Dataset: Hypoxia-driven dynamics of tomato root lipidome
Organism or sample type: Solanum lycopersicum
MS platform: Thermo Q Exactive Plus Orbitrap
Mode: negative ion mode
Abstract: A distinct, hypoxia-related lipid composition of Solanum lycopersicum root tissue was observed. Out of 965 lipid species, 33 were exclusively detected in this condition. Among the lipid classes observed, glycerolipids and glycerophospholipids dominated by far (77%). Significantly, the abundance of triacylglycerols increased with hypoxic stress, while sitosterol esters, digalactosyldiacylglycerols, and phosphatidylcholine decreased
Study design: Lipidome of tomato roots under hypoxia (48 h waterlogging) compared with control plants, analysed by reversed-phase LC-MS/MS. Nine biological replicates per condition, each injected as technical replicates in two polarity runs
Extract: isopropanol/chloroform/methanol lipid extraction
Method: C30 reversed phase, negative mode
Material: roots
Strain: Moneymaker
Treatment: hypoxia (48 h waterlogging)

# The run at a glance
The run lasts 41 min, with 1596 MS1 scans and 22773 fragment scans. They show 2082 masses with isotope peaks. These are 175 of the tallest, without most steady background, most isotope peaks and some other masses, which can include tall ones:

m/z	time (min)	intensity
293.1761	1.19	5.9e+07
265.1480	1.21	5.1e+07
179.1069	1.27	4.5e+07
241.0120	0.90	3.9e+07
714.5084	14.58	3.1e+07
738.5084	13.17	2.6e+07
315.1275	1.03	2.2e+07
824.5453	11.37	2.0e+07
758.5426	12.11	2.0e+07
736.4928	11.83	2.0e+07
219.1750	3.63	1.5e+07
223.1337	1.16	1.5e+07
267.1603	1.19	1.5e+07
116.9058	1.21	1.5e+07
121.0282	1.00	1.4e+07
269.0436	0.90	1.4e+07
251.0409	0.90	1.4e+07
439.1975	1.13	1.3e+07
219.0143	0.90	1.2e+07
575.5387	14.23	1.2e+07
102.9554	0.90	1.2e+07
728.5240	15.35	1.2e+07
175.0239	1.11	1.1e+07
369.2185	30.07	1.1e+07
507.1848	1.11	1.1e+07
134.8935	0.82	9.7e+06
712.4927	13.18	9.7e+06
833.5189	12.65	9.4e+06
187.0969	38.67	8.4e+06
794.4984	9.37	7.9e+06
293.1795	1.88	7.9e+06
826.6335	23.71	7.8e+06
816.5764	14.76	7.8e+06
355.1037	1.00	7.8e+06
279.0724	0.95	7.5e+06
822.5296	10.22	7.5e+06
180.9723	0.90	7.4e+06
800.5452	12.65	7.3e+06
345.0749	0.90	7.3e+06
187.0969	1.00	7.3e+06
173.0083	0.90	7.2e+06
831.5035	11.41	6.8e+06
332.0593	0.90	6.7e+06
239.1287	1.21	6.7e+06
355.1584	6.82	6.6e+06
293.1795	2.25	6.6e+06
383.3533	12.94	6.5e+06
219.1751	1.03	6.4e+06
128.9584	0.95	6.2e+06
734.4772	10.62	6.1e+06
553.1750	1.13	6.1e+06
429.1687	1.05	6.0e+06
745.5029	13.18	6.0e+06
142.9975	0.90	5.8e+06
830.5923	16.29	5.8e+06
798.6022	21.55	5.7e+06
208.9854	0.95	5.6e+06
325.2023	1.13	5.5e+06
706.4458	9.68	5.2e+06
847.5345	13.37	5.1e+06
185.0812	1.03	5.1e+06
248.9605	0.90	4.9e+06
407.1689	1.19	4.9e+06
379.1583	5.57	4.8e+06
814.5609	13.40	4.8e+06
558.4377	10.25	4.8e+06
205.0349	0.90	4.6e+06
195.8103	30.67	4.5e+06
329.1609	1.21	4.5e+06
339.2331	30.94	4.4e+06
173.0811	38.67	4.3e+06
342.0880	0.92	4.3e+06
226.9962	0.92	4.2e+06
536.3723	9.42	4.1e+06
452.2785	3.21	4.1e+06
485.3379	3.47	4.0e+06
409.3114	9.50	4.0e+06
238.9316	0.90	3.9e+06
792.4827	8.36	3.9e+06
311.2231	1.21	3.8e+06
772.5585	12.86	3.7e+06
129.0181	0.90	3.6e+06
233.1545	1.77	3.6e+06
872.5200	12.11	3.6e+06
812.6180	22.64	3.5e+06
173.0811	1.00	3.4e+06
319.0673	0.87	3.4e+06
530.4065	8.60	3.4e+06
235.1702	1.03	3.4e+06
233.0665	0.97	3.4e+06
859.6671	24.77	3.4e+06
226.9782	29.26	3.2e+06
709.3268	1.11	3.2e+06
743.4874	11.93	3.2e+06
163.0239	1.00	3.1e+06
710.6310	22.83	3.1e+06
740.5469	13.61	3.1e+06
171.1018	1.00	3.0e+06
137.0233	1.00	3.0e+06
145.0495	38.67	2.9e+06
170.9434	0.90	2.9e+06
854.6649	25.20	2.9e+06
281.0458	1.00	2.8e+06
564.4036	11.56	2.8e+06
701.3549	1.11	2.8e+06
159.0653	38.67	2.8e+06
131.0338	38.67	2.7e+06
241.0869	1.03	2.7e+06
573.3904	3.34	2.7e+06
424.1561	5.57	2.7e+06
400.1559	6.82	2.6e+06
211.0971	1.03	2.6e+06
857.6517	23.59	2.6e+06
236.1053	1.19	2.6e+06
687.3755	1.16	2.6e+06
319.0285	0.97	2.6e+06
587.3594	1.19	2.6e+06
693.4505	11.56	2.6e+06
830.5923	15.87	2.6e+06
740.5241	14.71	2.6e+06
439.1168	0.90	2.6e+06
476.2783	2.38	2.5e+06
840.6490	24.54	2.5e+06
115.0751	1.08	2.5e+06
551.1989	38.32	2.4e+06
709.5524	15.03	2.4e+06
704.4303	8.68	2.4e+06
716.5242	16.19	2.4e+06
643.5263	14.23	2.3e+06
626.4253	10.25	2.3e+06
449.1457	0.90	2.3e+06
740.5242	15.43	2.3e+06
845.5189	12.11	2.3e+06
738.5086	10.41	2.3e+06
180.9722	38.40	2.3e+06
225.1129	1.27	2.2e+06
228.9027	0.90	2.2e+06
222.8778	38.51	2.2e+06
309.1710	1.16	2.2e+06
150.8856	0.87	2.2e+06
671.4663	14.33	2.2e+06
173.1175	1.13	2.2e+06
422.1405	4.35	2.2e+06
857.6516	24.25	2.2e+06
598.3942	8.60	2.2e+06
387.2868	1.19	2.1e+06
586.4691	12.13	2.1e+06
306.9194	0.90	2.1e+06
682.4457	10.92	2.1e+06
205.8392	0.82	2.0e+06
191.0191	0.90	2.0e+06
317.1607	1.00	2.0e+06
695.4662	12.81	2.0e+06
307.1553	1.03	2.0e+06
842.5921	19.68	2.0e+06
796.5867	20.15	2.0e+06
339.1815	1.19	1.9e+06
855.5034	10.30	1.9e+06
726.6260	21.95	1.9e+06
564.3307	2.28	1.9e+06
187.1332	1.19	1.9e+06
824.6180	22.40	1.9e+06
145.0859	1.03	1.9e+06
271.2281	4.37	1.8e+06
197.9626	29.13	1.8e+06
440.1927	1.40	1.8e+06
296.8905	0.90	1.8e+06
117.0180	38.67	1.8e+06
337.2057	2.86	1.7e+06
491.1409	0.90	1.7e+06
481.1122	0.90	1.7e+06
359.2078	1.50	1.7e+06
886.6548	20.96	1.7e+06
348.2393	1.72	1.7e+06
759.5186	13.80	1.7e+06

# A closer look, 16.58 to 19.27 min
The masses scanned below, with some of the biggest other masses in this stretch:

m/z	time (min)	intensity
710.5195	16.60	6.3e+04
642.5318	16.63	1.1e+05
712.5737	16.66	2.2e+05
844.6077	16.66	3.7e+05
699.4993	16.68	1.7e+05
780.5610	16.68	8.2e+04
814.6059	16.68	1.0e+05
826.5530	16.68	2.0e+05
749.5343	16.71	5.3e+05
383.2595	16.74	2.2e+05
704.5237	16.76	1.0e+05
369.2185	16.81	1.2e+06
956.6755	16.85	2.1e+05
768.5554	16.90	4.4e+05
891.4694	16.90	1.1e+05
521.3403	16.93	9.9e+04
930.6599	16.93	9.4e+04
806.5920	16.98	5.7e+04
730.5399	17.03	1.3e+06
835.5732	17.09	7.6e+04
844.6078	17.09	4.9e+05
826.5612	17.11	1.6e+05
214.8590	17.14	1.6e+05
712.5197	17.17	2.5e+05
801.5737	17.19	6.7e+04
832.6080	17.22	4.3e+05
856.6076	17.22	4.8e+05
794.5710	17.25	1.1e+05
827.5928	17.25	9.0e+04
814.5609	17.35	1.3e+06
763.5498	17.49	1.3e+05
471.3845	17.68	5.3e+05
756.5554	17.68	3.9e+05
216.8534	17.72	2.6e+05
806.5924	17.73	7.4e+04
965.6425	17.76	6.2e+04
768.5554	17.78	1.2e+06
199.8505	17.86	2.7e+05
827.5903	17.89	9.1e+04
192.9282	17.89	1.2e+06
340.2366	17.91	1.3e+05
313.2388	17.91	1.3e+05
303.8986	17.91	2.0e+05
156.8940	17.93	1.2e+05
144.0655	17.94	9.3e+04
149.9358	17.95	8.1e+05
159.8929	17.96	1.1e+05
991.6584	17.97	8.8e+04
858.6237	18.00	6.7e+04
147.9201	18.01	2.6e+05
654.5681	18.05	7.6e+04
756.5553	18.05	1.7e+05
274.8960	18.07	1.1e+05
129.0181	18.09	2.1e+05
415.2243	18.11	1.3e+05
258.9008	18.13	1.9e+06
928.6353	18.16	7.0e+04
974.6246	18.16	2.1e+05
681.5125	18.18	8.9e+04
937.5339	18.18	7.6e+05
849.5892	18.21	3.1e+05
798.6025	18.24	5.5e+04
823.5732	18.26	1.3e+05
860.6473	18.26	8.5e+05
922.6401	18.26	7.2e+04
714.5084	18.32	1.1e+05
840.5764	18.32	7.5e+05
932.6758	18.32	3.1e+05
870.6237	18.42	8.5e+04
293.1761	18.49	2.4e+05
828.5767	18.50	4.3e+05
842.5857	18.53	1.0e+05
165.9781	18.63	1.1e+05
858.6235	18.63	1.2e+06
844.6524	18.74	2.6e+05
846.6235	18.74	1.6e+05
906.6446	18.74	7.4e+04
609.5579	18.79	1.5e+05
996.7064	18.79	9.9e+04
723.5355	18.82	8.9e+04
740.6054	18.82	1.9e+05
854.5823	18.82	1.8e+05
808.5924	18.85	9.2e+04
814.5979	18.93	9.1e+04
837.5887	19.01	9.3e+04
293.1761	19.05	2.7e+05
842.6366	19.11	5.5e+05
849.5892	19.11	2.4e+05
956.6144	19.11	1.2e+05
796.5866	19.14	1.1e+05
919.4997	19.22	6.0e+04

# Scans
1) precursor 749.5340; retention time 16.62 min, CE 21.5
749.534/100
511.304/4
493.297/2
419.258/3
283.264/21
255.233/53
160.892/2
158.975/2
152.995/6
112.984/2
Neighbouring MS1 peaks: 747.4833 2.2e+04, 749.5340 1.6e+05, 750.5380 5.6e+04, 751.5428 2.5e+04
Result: Lipid: PG 16:0_18:0 (C40H79O10P, [M-H]-).
Annotated peaks:
152.995 C3H6O5P-
255.233 C16H31O2-
283.264 C18H35O2-
511.304 C24H48O9P-
749.534 C40H78O10P- (precursor)

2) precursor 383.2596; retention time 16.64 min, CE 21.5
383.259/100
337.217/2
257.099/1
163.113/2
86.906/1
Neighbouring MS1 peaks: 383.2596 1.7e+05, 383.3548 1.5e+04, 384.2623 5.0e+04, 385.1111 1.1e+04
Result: The ion is C25H35O3-. Confidence 0.93.
Candidates for C25H36O3 [M-H]-, with the chance of each:
CCOC(c1cc(C)cc(C(C)(C)C)c1O)c1cc(C)cc(C(C)(C)C)c1O (14%)
other (86%)
Annotated peaks:
163.113 C11H15O-
337.217 C23H29O2-
383.259 C25H35O3- (precursor)

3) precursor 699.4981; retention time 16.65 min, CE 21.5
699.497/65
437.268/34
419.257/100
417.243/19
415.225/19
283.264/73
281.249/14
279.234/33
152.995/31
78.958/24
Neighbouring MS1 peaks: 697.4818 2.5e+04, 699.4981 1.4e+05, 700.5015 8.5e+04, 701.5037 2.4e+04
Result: PA 36:2, C39H73O8P, [M-H]-; phosphatidic acid by its class-specific fragments.
Annotated peaks:
152.995 C3H6O5P-
279.234 C18H31O2-
281.249 C18H33O2-
283.264 C18H35O2-
415.225 C21H36O6P-
419.257 C21H40O6P-
437.268 C21H42O7P-
699.497 C39H72O8P- (precursor)

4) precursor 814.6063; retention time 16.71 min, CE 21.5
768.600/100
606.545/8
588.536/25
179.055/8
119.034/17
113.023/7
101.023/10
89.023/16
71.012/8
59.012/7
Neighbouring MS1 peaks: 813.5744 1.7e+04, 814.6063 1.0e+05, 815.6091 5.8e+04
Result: The ion is C45H84NO11-. Confidence 1.00. Likely class: Sphingolipids.
Annotated peaks:
179.055 C6H11O6-
588.536 C38H70NO3-
768.600 C44H82NO9-

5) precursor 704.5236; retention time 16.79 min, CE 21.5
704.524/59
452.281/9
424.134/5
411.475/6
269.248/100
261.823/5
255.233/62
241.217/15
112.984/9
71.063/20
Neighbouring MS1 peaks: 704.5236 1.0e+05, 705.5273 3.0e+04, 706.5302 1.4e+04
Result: Probably PE 33:0, C38H76NO8P, as [M-H]-. A better scan would help confirm this. Confidence 0.89.
Annotated peaks:
241.217 C15H29O2-
255.233 C16H31O2-
269.248 C17H33O2-
704.524 C38H75NO8P- (precursor)

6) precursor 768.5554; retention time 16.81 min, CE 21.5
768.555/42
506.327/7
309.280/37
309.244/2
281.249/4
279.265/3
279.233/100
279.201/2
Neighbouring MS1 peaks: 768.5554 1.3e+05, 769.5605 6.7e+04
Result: [M-H]- of PE 18:2_20:1, C43H80NO8P (rule-based lipid annotation).
Annotated peaks:
279.233 C18H31O2-
281.249 C18H33O2-
309.280 C20H37O2-
506.327 C25H49NO7P-
768.555 C43H79NO8P- (precursor)

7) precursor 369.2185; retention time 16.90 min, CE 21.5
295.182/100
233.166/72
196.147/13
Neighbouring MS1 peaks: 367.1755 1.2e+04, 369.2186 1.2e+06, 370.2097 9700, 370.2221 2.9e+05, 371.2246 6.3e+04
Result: The ion is C22H29N2O3-. Confidence 0.94.
Annotated peaks:
233.166 C14H21N2O-
295.182 C19H23N2O-

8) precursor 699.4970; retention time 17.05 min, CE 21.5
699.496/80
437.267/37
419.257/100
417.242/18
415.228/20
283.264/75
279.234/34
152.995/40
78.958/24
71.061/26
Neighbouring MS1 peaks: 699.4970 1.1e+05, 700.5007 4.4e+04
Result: PA 18:0_18:2, C39H73O8P, [M-H]-; phosphatidic acid by its class-specific fragments.
Annotated peaks:
283.264 C18H35O2-
417.242 C21H38O6P-
419.257 C21H40O6P-
437.267 C21H42O7P-
699.496 C39H72O8P- (precursor)

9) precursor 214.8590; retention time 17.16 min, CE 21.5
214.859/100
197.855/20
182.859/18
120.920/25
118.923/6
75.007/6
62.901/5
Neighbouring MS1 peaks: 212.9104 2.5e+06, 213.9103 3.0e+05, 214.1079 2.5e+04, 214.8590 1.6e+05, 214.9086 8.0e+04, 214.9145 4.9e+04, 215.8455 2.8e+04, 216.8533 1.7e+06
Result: Likely inorganic or metal-containing ion. Confidence 0.80. The spectrum may be mixed.

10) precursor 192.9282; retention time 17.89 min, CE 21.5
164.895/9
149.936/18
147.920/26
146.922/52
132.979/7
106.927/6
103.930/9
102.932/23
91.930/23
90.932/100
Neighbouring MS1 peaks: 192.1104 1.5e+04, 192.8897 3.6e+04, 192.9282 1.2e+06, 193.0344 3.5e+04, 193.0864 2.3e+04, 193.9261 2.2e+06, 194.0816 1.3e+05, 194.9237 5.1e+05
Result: Likely inorganic or metal-containing ion. Confidence 0.80.

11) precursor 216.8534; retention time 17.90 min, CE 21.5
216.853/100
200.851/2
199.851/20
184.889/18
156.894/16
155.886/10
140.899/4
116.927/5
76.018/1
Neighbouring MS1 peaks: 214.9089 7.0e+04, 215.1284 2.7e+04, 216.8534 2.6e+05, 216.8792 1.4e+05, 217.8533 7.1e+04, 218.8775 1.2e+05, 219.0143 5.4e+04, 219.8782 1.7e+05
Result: Likely inorganic or metal-containing ion. Confidence 0.80.

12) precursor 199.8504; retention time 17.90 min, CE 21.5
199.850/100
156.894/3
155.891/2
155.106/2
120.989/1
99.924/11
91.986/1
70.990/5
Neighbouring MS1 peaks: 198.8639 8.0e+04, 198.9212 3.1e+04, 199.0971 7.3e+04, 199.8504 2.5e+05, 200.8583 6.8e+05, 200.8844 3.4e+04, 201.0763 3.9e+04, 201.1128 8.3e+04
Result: Likely inorganic or metal-containing ion. Confidence 0.80.

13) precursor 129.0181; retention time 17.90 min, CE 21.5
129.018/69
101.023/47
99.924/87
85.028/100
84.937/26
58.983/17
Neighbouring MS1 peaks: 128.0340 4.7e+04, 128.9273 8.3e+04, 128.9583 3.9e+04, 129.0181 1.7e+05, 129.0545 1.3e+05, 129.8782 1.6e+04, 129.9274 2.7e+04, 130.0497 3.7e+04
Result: Likely inorganic or metal-containing ion. A better scan would help confirm this. Confidence 0.78. The spectrum may be mixed.

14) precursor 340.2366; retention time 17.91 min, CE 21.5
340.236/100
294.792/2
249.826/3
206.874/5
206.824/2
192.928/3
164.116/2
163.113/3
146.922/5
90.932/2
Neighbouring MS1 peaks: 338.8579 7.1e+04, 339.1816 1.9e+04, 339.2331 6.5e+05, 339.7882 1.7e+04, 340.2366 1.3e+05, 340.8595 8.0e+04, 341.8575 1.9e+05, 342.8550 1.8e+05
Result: The ion is C23H31O2-. The selected precursor is its M+1 isotope peak.

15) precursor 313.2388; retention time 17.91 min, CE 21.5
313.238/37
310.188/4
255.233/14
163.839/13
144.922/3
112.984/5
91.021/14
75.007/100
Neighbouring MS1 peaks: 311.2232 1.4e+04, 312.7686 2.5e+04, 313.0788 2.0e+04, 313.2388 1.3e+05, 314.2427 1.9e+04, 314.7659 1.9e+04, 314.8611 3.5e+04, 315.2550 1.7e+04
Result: C18H33O4-; most likely C18H34O4 as [M-H]-. No structure assigned.

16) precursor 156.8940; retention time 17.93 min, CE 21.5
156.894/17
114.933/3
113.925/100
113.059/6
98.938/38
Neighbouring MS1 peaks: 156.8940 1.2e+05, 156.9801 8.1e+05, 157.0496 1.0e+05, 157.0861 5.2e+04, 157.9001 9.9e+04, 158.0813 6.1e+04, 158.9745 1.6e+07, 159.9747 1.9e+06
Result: Likely inorganic or metal-containing ion. Confidence 0.80. The spectrum may be mixed.

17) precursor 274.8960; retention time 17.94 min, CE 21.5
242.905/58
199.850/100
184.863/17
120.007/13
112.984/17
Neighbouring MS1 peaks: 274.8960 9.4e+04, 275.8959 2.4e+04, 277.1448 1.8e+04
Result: Likely inorganic or metal-containing ion. Confidence 0.80.

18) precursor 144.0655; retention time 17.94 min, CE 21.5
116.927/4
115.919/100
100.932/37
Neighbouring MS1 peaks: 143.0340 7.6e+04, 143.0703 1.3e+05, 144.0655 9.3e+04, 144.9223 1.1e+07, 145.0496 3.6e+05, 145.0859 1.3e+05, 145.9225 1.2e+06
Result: Likely inorganic or metal-containing ion. Confidence 0.80.

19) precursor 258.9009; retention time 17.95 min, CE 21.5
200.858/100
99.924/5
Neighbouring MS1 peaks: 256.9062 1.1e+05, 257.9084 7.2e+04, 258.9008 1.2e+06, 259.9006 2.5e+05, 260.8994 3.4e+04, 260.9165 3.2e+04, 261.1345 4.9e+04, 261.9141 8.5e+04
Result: Likely inorganic or metal-containing ion. A better scan would help confirm this. Confidence 0.78.

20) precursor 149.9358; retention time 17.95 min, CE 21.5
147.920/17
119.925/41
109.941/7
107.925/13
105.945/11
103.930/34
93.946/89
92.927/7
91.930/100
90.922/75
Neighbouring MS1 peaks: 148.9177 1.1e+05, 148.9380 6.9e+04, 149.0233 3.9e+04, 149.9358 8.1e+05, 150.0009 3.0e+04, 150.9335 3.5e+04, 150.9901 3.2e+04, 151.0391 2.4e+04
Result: Likely inorganic or metal-containing ion. Confidence 0.80.

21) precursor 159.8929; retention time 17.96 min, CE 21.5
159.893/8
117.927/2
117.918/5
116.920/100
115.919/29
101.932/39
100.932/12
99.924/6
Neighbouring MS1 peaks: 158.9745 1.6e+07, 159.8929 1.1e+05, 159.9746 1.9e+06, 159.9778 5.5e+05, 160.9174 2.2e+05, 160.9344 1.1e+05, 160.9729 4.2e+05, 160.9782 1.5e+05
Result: Likely inorganic or metal-containing ion. Confidence 0.80. The spectrum may be mixed.

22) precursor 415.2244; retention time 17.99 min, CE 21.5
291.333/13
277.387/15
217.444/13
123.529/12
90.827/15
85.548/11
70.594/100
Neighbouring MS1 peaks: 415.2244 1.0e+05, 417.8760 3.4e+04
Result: Tentative composition C23H31N2O5-. Another ion of the same compound would help confirm this. Much of the strong signal is not assigned to this ion.

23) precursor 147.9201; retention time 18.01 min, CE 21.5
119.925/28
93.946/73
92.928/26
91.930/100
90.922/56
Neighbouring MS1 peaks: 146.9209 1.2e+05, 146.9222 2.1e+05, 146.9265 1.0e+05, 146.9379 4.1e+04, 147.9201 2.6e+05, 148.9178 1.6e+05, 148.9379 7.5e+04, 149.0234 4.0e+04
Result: Likely inorganic or metal-containing ion. Confidence 0.80.

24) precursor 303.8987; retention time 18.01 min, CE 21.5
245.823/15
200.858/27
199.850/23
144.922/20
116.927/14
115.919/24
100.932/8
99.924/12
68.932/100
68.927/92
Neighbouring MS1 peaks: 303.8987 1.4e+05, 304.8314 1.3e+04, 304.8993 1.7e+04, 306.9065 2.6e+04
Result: Likely inorganic or metal-containing ion. Confidence 0.80.

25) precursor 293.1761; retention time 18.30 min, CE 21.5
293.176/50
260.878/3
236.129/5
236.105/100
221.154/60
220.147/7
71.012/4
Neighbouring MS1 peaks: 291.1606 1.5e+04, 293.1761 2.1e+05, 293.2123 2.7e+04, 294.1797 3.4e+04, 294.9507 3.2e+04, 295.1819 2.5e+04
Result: The ion is C17H25O4-. Confidence 1.00.
Annotated peaks:
221.154 C14H21O2-
236.105 C13H16O4-•
293.176 C17H25O4- (precursor)

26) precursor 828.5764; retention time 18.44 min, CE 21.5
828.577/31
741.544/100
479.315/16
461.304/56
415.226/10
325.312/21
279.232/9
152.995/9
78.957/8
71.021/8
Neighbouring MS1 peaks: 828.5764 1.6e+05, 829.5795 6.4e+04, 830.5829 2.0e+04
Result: Level 3: PS 18:2_21:0 | C45H84NO10P | [M-H]-. Chain lengths come from the fragments; sn-positions and double-bond positions are open.
Annotated peaks:
325.312 C21H41O2-
415.226 C21H36O6P-
461.304 C24H46O6P-
479.315 C24H48O7P-
741.544 C42H78O8P-
828.577 C45H83NO10P- (precursor)

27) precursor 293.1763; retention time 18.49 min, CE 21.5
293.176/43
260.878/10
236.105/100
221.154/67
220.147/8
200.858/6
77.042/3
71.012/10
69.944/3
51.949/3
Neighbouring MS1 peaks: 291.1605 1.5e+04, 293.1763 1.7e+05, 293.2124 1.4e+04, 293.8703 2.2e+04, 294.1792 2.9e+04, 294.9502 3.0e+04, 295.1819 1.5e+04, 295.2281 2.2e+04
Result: C17H25O4-; most likely C17H26O4 as [M-H]-. No structure assigned. Confidence 0.99.
Candidates for C17H26O4 [M-H]-, with the chance of each:
CC(C)(C)C1=CC(O)(CCC(=O)O)C=C(C(C)(C)C)C1=O (37%)
CCOC(=O)C1=CC(O)(C(C)(C)C)C(=O)C(C(C)(C)C)=C1 (4%)
(3,5-ditert-butyl-4-hydroxyphenyl) 3-hydroxypropanoate, CC(C)(C)c1cc(OC(=O)CCO)cc(C(C)(C)C)c1O (4%)
other (55%)
Annotated peaks:
221.154 C14H21O2-
236.105 C13H16O4-•
293.176 C17H25O4- (precursor)

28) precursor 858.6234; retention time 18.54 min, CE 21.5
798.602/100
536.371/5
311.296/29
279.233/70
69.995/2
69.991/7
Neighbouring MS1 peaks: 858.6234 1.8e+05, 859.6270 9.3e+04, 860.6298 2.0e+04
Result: The fragments point to phosphatidylcholine: PC 18:2_20:0, C46H88NO8P, [M+HCOO]-.
Annotated peaks:
279.233 C18H31O2-
311.296 C20H39O2-
536.371 C27H55NO7P-
798.602 C45H85NO8P-

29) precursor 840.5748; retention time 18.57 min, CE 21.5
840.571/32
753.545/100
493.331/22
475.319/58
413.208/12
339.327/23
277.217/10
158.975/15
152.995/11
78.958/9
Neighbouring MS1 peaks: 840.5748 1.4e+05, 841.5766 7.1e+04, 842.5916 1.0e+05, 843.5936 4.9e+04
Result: PS 18:3_22:0, C46H84NO10P, [M-H]-; phosphatidylserine by its class-specific fragments.
Annotated peaks:
277.217 C18H29O2-
339.327 C22H43O2-
475.319 C25H48O6P-
493.331 C25H50O7P-
753.545 C43H78O8P-
840.571 C46H83NO10P- (precursor)

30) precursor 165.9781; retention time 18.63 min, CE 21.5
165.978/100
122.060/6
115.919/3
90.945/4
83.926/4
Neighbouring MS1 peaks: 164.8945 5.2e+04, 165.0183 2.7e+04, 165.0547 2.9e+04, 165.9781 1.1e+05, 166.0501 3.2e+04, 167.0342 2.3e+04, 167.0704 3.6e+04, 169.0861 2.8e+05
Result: Likely inorganic or metal-containing ion. Confidence 0.65.

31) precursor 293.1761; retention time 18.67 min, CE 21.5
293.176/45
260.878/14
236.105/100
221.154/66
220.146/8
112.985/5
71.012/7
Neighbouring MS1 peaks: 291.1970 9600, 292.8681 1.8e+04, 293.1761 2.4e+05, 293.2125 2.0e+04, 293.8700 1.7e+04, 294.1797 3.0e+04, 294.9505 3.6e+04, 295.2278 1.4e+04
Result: The ion is C17H25O4-. Confidence 1.00.
Annotated peaks:
221.154 C14H21O2-
236.105 C13H16O4-•
293.176 C17H25O4- (precursor)

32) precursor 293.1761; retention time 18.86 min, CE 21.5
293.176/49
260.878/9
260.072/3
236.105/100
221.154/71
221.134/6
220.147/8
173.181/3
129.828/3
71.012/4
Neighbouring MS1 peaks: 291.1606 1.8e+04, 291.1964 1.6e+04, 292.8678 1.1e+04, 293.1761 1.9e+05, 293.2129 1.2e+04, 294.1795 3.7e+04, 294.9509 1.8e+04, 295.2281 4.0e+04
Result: The ion is C17H25O4-. Confidence 1.00.
Annotated peaks:
221.134 C17H17-
221.154 C14H21O2-
236.105 C13H16O4-•
293.176 C17H25O4- (precursor)

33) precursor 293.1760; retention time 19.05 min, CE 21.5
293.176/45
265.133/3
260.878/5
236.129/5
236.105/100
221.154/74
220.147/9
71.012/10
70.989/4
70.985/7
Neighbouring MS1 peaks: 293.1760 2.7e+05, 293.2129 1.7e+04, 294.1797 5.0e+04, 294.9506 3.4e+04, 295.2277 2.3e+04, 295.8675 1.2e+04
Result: C17H25O4-; most likely C17H26O4 as [M-H]-. No structure assigned. Confidence 0.99.
Candidates for C17H26O4 [M-H]-, with the chance of each:
CC(C)(C)C1=CC(O)(CCC(=O)O)C=C(C(C)(C)C)C1=O (37%)
CCOC(=O)C1=CC(O)(C(C)(C)C)C(=O)C(C(C)(C)C)=C1 (4%)
(3,5-ditert-butyl-4-hydroxyphenyl) 3-hydroxypropanoate, CC(C)(C)c1cc(OC(=O)CCO)cc(C(C)(C)C)c1O (4%)
other (55%)
Annotated peaks:
221.154 C14H21O2-
236.105 C13H16O4-•
293.176 C17H25O4- (precursor)

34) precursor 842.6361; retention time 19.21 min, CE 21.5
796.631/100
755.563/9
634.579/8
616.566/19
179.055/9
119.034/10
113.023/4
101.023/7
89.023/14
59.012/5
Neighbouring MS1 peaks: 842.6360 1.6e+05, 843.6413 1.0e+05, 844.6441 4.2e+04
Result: The ion is C47H88NO11-. Confidence 1.00. Likely class: Sphingolipids.
Annotated peaks:
616.566 C40H74NO3-
634.579 C40H76NO4-
796.631 C46H86NO9-

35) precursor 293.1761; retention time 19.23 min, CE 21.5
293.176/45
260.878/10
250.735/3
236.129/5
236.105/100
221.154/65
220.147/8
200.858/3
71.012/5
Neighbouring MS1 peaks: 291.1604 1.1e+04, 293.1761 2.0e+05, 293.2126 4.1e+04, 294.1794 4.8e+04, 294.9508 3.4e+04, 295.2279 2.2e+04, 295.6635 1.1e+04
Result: C17H25O4-; most likely C17H26O4 as [M-H]-. No structure assigned. Confidence 0.99.
Candidates for C17H26O4 [M-H]-, with the chance of each:
CC(C)(C)C1=CC(O)(CCC(=O)O)C=C(C(C)(C)C)C1=O (37%)
CCOC(=O)C1=CC(O)(C(C)(C)C)C(=O)C(C(C)(C)C)=C1 (4%)
(3,5-ditert-butyl-4-hydroxyphenyl) 3-hydroxypropanoate, CC(C)(C)c1cc(OC(=O)CCO)cc(C(C)(C)C)c1O (4%)
other (55%)
Annotated peaks:
221.154 C14H21O2-
236.105 C13H16O4-•
293.176 C17H25O4- (precursor)

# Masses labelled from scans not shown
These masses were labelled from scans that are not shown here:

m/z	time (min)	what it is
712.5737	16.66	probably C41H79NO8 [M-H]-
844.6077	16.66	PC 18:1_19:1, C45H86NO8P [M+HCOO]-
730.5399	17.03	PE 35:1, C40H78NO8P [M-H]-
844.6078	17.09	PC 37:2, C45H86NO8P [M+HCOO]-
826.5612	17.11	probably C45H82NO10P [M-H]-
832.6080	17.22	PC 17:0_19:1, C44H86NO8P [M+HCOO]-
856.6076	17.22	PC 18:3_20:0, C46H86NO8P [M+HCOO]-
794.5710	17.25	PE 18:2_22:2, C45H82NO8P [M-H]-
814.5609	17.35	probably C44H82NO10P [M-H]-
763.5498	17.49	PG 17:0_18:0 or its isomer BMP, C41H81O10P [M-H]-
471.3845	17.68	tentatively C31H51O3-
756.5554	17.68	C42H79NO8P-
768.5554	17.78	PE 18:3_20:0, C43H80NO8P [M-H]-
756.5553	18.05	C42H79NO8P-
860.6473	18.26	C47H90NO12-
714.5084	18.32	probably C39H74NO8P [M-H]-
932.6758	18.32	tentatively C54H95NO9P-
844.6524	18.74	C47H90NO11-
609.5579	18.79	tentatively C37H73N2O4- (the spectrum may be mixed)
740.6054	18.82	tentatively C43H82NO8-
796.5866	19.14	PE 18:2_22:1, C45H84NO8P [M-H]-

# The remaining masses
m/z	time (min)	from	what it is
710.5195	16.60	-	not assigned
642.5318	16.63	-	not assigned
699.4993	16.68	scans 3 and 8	PA 36:2, C39H73O8P [M-H]-
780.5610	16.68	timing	probably [M-H+HCOONa]- of the molecule that gives 712.5737 (C41H79NO8)
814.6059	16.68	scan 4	C45H84NO11-
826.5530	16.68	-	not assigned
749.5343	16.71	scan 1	PG 16:0_18:0 or its isomer BMP, C40H79O10P [M-H]-
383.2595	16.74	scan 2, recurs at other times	C25H35O3- (perhaps background, or a peak's tail)
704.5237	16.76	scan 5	likely PE 33:0, C38H76NO8P [M-H]-
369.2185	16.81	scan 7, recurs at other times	C22H29N2O3- (perhaps background, or a peak's tail)
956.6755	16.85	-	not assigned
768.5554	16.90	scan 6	PE 18:2_20:1, C43H80NO8P [M-H]-
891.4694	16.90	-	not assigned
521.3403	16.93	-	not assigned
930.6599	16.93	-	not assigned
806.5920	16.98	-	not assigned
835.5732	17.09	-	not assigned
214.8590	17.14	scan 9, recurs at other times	probably an inorganic or metal-containing ion (perhaps background, or a peak's tail)
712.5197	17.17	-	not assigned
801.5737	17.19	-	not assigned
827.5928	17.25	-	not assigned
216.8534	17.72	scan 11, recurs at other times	probably an inorganic or metal-containing ion (perhaps background, or a peak's tail)
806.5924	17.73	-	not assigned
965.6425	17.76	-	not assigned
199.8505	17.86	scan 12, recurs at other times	probably an inorganic or metal-containing ion (perhaps background, or a peak's tail)
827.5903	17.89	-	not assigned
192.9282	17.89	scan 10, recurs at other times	probably an inorganic or metal-containing ion (perhaps background, or a peak's tail)
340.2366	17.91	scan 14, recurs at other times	perhaps an isotope peak of C23H31O2- (perhaps background, or a peak's tail)
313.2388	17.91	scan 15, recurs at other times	probably C18H34O4 [M-H]- (perhaps background, or a peak's tail)
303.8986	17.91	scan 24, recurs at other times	probably an inorganic or metal-containing ion (perhaps background, or a peak's tail)
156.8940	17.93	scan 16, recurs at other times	probably an inorganic or metal-containing ion (perhaps background, or a peak's tail)
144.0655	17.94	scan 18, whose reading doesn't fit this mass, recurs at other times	not assigned (perhaps background, or a peak's tail)
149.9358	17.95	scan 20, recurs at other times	probably an inorganic or metal-containing ion (perhaps background, or a peak's tail)
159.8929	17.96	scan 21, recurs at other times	probably an inorganic or metal-containing ion (perhaps background, or a peak's tail)
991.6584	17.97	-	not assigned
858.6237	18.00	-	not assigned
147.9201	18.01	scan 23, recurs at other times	probably an inorganic or metal-containing ion (perhaps background, or a peak's tail)
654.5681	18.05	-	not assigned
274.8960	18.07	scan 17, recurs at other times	probably an inorganic or metal-containing ion (perhaps background, or a peak's tail)
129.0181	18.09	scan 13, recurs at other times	probably an inorganic or metal-containing ion (perhaps background, or a peak's tail)
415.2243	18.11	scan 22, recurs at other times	tentatively C23H31N2O5- (the spectrum may be mixed) (perhaps background, or a peak's tail)
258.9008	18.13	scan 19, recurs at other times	probably an inorganic or metal-containing ion (perhaps background, or a peak's tail)
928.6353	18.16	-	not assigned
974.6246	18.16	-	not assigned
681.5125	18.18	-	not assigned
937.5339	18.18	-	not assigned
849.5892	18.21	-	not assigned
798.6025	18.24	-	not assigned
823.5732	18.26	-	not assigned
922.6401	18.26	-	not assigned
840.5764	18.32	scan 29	PS 18:3_22:0, C46H84NO10P [M-H]-
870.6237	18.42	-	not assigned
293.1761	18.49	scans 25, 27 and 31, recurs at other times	probably C17H26O4 [M-H]- (perhaps background, or a peak's tail)
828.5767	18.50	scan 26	PS 18:2_21:0, C45H84NO10P [M-H]-
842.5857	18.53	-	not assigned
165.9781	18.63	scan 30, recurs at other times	probably an inorganic or metal-containing ion (perhaps background, or a peak's tail)
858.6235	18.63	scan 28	PC 18:2_20:0, C46H88NO8P [M+HCOO]-
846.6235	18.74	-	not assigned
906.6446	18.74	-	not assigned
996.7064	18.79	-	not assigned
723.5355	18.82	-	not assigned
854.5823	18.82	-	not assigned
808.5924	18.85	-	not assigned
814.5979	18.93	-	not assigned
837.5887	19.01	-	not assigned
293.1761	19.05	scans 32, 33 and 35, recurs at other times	probably C17H26O4 [M-H]- (perhaps background, or a peak's tail)
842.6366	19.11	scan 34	C47H88NO11-
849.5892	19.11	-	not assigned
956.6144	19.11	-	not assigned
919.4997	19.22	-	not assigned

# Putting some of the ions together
- At 16.66 min, 2 masses probably come from one molecule, C41H79NO8: 712.5737 [M-H]- and 780.5610 [M-H+HCOONa]-.